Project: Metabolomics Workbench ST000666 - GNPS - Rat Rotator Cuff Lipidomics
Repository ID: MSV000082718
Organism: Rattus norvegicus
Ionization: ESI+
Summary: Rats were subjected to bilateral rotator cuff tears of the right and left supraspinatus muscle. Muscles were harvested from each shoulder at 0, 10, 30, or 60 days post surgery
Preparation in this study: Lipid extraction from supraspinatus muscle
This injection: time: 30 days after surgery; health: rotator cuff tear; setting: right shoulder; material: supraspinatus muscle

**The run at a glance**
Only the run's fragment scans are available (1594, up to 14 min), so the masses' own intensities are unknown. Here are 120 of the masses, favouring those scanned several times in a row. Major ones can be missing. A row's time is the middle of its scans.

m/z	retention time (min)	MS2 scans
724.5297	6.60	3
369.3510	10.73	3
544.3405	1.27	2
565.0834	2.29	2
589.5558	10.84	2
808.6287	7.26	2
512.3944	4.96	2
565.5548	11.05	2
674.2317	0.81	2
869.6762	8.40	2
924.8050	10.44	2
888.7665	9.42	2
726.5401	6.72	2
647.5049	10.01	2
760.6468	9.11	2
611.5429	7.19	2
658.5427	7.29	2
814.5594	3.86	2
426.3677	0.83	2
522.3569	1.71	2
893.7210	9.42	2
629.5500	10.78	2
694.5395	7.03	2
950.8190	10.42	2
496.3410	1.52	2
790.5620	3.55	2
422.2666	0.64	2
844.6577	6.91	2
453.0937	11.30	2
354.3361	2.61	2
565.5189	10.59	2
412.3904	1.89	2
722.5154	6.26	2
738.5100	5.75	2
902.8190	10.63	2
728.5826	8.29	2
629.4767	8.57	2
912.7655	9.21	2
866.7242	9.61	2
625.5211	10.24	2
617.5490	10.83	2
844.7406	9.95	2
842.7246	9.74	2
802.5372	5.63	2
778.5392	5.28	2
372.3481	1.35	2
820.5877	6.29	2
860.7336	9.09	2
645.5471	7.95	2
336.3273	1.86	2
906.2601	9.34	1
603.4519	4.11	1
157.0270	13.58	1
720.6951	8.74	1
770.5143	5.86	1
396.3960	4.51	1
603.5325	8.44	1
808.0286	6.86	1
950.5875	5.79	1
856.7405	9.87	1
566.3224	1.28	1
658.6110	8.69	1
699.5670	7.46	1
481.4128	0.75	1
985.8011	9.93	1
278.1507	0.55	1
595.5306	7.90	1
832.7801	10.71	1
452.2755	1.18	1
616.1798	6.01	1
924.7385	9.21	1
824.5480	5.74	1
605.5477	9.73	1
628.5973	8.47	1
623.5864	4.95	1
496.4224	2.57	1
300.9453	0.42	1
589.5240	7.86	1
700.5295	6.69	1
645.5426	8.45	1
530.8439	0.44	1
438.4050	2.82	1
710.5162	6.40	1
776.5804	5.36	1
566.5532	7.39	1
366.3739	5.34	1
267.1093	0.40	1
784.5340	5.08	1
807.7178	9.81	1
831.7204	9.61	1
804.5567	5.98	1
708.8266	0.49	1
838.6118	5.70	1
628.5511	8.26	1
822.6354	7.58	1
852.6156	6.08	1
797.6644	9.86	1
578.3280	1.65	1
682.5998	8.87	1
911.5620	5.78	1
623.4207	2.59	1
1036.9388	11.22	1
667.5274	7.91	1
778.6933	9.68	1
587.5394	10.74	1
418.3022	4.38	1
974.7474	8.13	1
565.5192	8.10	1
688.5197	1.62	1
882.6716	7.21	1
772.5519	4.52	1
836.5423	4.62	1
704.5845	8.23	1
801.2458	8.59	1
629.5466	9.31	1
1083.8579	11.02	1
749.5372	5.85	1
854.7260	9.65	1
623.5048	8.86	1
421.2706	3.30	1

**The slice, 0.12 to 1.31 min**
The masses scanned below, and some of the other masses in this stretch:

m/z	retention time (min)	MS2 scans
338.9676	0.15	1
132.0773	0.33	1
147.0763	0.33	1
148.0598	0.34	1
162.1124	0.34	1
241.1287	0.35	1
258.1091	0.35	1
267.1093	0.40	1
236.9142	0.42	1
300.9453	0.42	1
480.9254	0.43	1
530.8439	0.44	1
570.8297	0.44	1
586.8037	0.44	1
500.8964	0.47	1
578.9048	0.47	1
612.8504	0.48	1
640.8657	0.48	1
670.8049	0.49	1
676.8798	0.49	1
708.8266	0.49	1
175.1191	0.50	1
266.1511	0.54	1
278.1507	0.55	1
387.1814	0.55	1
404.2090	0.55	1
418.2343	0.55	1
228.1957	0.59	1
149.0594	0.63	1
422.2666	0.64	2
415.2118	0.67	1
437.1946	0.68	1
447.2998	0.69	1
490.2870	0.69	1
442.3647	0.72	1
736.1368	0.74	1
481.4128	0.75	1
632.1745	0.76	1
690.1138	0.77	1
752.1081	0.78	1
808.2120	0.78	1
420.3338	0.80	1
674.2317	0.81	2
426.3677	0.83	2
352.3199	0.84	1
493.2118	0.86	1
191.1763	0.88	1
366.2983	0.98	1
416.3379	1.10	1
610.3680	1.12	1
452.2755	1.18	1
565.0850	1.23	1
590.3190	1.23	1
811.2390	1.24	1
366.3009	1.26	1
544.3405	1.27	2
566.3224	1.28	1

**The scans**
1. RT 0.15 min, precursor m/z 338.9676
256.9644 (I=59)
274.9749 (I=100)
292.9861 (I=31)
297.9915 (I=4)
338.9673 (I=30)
Likely inorganic or metal-containing ion. (p = 0.80)

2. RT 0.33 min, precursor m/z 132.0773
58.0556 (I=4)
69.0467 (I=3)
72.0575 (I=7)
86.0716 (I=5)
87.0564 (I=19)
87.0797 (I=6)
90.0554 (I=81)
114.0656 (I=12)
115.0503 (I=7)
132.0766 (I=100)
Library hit: Creatine; C4H9N3O2; [M+H]+; CN(CC(=O)O)C(=N)N. Class: Organic acids and derivatives > Carboxylic acids and derivatives.
Peaks:
  m/z 87.0564 C3H7N2O+
  m/z 90.0554 C3H8NO2+
  m/z 114.0656 C4H8N3O+
  m/z 132.0766 precursor

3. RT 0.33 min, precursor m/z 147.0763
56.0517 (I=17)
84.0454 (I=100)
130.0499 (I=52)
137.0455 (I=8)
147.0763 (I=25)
[M+H]+, C5H10N2O3, N=C(O)CCC(N)C(=O)O, Glutamine [level 2]. Class: Carboxylic acids and derivatives.
Peaks:
  m/z 84.0454 C4H6NO+
  m/z 130.0499 C5H8NO3+
  m/z 147.0763 precursor

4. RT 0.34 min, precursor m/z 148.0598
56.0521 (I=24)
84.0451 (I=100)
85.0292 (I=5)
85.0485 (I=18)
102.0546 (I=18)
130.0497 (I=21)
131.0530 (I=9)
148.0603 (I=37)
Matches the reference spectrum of glutamic acid. Formula C5H9NO4, ion [M+H]+, structure C(=O)(O)C(N)CCC(=O)O. (Carboxylic acids and derivatives).
Peaks:
  m/z 84.0451 C4H6NO+
  m/z 85.0292 C4H5O2+
  m/z 102.0546 C4H8NO2+
  m/z 130.0497 C5H8NO3+
  m/z 148.0603 precursor

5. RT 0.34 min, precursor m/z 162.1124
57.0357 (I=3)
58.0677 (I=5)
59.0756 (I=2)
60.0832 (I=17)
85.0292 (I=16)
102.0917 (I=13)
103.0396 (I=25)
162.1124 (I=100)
The ion is C7H16NO3+. (p = 1.00). Likely class: Organonitrogen compounds.
Peaks:
  m/z 85.0292 C4H5O2+
  m/z 102.0917 C5H12NO+
  m/z 103.0396 C4H7O3+
  m/z 162.1124 precursor

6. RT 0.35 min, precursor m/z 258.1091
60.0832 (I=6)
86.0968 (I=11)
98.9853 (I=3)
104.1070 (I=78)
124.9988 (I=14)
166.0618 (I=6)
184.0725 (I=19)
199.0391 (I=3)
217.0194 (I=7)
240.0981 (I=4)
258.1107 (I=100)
C8H20NO6P, seen as [M+H]+. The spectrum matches Glycero-3-phosphocholine, C[N+](C)(C)CCOP(=O)([O-])OCC(O)CO (MSI level 2). Belongs to Glycerophospholipids.
Peaks:
  m/z 86.0968 C5H12N+
  m/z 104.1070 C5H14NO+
  m/z 184.0725 C5H15NO4P+
  m/z 258.1107 precursor

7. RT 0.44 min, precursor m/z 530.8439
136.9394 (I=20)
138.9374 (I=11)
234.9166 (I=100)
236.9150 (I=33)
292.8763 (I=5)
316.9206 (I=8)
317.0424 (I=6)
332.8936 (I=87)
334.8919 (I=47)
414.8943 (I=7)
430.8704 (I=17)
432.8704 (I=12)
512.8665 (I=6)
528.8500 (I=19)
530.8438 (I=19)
Likely inorganic or metal-containing ion. (p = 0.80)

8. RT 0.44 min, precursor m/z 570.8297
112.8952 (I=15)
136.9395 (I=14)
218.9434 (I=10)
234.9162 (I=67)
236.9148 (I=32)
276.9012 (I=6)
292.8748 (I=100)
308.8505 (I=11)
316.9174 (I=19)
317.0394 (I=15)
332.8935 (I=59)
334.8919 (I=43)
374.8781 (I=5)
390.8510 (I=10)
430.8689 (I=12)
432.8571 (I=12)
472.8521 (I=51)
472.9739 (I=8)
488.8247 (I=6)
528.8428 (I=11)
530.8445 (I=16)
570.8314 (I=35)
Likely inorganic or metal-containing ion. (p = 0.80)

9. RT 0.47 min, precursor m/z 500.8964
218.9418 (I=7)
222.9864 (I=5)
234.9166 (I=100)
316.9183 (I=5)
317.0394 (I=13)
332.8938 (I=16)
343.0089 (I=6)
Likely inorganic or metal-containing ion. (p = 0.65)

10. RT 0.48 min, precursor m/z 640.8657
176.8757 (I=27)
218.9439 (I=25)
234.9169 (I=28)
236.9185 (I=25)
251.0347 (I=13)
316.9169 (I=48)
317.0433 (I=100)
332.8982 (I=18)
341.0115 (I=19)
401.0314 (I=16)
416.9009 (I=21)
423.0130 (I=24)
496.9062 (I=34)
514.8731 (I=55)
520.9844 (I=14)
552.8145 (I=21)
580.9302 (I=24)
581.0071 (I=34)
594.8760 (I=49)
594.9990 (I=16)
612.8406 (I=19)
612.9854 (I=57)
Likely inorganic or metal-containing ion. (p = 0.65)

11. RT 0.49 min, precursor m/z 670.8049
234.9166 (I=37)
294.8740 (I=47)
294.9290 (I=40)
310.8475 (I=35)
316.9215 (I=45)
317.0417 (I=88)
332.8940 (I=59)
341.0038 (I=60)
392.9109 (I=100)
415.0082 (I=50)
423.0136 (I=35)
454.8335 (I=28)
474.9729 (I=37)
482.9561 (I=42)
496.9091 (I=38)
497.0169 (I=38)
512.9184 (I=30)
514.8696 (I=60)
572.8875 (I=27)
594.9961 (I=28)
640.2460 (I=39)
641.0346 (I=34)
Likely inorganic or metal-containing ion. (p = 0.65)

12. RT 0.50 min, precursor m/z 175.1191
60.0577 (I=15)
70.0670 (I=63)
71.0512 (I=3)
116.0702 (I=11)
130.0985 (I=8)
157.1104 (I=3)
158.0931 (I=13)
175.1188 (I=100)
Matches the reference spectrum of Arginine. Formula C6H14N4O2, ion [M+H]+, structure N=C(N)NCCCC(N)C(=O)O. Compound class: Organic acids and derivatives > Carboxylic acids and derivatives.
Peaks:
  m/z 116.0702 C5H10NO2+ from *CCCC(N)C(=O)O
  m/z 130.0985 C5H12N3O+
  m/z 158.0931 C6H12N3O2+
  m/z 175.1188 precursor

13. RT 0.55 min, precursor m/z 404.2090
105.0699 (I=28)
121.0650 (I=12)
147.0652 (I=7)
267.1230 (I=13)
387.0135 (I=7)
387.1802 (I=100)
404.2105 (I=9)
Ion C22H30NO6+, likely [M+NH4]+ of C22H26O6; structure open. (p = 0.98).
Candidates for C22H26O6 [M+NH4]+, with the chance of each:
  Cc1ccc(C2OC3COC(c4ccc(C)cc4)OC3C(C(O)CO)O2)cc1 47%
  Cc1cccc(C2OC3COC(c4cccc(C)c4)OC3C(C(O)CO)O2)c1 6%
  Cc1ccccc1C1OC2COC(c3ccccc3C)OC2C(C(O)CO)O1 5%
  Cc1ccc(C2OCC(C3OC(c4ccc(C)cc4)OC3C(O)CO)O2)cc1 4%
  other 38%
Peaks:
  m/z 105.0699 C8H9+
  m/z 121.0650 C8H9O+
  m/z 147.0652 C6H11O4+
  m/z 267.1230 C14H19O5+
  m/z 387.1802 C22H27O6+
  m/z 404.2105 precursor

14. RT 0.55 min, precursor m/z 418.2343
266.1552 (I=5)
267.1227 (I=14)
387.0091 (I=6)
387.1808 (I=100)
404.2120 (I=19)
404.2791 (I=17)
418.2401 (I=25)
Candidate ion formulas, none certain: C22H32N3O5+ 0.15; C20H37NO6P+ 0.08. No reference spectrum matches.

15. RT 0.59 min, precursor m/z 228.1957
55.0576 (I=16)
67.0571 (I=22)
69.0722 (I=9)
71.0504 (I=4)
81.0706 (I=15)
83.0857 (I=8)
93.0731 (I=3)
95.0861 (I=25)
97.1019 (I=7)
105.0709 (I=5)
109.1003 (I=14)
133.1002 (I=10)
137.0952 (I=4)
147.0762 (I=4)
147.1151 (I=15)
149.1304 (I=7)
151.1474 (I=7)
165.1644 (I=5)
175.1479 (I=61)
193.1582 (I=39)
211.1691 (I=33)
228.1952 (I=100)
The ion is C13H26NO2+. (p = 1.00). Likely class: Fatty Acyls.
Peaks:
  m/z 81.0706 C6H9+
  m/z 83.0857 C6H11+
  m/z 95.0861 C7H11+
  m/z 97.1019 C7H13+
  m/z 105.0709 C8H9+
  m/z 151.1474 C11H19+
  m/z 165.1644 C12H21+
  m/z 175.1479 C13H19+
  m/z 193.1582 C13H21O+
  m/z 211.1691 C13H23O2+
  m/z 228.1952 precursor

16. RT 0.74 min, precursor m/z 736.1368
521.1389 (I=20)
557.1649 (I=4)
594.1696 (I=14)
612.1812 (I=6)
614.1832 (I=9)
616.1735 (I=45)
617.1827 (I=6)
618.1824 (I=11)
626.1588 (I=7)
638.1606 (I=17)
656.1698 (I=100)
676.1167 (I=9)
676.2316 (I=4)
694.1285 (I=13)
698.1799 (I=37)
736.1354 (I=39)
Precursor loses C2H2O to 694.1285, HPO3 to 656.1698, H3PO4 to 638.1606. No confident formula. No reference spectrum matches.

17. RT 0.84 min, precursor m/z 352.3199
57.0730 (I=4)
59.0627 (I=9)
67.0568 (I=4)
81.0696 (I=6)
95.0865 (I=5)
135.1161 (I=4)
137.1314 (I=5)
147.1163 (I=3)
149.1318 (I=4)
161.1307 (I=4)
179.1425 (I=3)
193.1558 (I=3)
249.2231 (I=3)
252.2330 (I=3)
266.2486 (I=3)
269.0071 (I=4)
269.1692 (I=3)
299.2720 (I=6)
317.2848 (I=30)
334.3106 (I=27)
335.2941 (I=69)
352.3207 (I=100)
The ion is C22H42NO2+. (p = 0.99).
Peaks:
  m/z 81.0696 C6H9+
  m/z 95.0865 C7H11+
  m/z 135.1161 C10H15+
  m/z 147.1163 C11H15+
  m/z 149.1318 C11H17+
  m/z 179.1425 C12H19O+
  m/z 252.2330 C16H30NO+
  m/z 266.2486 C17H32NO+
  m/z 299.2720 C22H35+
  m/z 317.2848 C22H37O+
  m/z 334.3106 C22H40NO+
  m/z 335.2941 C22H39O2+
  m/z 352.3207 precursor

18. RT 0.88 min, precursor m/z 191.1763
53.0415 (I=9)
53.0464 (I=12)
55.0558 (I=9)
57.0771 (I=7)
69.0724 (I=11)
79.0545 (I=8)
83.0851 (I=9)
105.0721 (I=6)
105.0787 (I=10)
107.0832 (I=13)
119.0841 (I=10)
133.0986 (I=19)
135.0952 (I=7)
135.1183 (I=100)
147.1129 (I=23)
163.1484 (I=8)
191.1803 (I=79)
By mass alone: 147.1129 C6H15N2O2+, 83.0851 C6H11+. No confident formula. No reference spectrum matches.

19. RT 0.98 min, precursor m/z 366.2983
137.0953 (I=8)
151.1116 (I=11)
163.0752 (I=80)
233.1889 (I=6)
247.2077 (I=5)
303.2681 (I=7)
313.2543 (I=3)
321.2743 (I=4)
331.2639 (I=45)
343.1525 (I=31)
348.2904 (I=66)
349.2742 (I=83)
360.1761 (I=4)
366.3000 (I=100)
Tentative composition C22H40NO3+. (p = 0.51).
Peaks:
  m/z 137.0953 C9H13O+
  m/z 151.1116 C10H15O+
  m/z 163.0752 C10H11O2+
  m/z 233.1889 C16H25O+
  m/z 303.2681 C21H35O+
  m/z 313.2543 C22H33O+
  m/z 331.2639 C22H35O2+
  m/z 348.2904 C22H38NO2+
  m/z 349.2742 C22H37O3+
  m/z 366.3000 precursor

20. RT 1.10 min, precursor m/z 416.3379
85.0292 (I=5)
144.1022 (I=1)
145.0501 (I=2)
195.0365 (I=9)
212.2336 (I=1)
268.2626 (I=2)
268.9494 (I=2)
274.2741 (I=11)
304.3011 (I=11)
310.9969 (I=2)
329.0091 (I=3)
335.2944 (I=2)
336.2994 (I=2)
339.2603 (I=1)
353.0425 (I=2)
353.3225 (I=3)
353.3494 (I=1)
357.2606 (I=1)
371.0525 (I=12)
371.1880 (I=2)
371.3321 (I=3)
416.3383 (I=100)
acylcarnitine; CAR 16:0;O; C23H45NO5; [M+H]+. The places of the oxygens and of any double bond are not determined.
Peaks:
  m/z 85.0292 C4H5O2+
  m/z 144.1022 C7H14NO2+
  m/z 145.0501 C6H9O4+
  m/z 268.2626 C17H34NO+
  m/z 274.2741 C16H36NO2+
  m/z 304.3011 C21H38N+
  m/z 335.2944 C22H39O2+
  m/z 416.3383 precursor

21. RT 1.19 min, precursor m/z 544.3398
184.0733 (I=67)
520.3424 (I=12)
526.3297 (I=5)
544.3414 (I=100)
Ion C28H51NO7P+, likely [M+H]+ of C28H50NO7P; structure open. (p = 0.90). Likely class: Glycerophospholipids.
Peaks:
  m/z 184.0733 C5H15NO4P+
  m/z 526.3297 C28H49NO6P+
  m/z 544.3414 precursor

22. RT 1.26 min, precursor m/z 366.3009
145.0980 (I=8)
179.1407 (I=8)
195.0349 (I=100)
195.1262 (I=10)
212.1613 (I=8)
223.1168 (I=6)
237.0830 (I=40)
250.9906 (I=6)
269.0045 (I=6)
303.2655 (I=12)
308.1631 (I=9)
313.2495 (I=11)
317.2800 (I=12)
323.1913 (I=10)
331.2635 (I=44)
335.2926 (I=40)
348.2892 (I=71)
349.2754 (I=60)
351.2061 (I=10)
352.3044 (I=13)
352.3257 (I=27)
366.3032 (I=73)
The ion is C22H40NO3+.

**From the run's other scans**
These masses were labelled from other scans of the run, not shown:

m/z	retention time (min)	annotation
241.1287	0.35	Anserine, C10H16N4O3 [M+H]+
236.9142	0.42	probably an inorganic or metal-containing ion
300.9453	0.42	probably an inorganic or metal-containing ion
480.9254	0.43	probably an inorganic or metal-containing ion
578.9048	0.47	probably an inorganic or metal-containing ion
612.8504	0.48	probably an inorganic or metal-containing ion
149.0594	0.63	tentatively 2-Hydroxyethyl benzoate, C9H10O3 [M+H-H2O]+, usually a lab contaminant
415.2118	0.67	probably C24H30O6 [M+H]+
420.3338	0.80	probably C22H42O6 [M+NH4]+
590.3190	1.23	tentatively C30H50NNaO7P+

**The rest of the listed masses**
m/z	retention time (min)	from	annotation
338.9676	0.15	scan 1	probably an inorganic or metal-containing ion
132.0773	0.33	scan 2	putatively Creatine, C4H9N3O2 [M+H]+
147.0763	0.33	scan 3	putatively Glutamine, C5H10N2O3 [M+H]+
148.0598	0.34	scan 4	putatively glutamic acid, C5H9NO4 [M+H]+
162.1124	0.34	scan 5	C7H16NO3+
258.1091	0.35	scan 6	putatively Glycero-3-phosphocholine, C8H20NO6P [M+H]+
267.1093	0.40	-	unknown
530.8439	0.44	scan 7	probably an inorganic or metal-containing ion
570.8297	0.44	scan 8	probably an inorganic or metal-containing ion
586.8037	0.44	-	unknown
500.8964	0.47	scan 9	probably an inorganic or metal-containing ion
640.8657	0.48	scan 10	probably an inorganic or metal-containing ion
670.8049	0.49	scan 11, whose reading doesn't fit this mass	unknown
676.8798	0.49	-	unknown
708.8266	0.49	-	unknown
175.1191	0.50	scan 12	putatively Arginine, C6H14N4O2 [M+H]+
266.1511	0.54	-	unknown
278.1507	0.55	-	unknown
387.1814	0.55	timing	probably [M+H]+ of the molecule that gives 404.2090 (C22H26O6)
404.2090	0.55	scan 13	probably C22H26O6 [M+NH4]+
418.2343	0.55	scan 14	unknown
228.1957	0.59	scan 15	C13H26NO2+
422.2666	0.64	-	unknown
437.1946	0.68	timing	probably [M+Na]+ of the molecule that gives 415.2118 (C24H30O6)
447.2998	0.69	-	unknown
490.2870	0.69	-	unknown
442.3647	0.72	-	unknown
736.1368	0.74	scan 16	unknown
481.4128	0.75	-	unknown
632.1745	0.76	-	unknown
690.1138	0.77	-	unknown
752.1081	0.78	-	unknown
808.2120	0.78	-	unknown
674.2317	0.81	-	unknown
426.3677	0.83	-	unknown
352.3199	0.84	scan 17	C22H42NO2+
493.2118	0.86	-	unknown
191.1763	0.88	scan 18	unknown
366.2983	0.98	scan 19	tentatively C22H40NO3+
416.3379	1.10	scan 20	CAR 16:0;O, C23H45NO5 [M+H]+
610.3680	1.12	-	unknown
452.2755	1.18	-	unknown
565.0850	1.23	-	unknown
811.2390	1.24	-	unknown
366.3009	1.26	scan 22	probably C22H40NO3+
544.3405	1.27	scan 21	probably C28H50NO7P [M+H]+
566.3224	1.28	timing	probably [M+Na]+ of the molecule that gives 544.3405 (C28H50NO7P)

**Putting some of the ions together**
- At 0.55 min, 2 masses probably come from one molecule, C22H26O6: 404.2090 [M+NH4]+ and 387.1814 [M+H]+.
- At 0.67 min, 2 masses probably come from one molecule, C24H30O6: 415.2118 [M+H]+ and 437.1946 [M+Na]+.
- At 1.27 min, 2 masses probably come from one molecule, C28H50NO7P: 544.3405 [M+H]+ and 566.3224 [M+Na]+.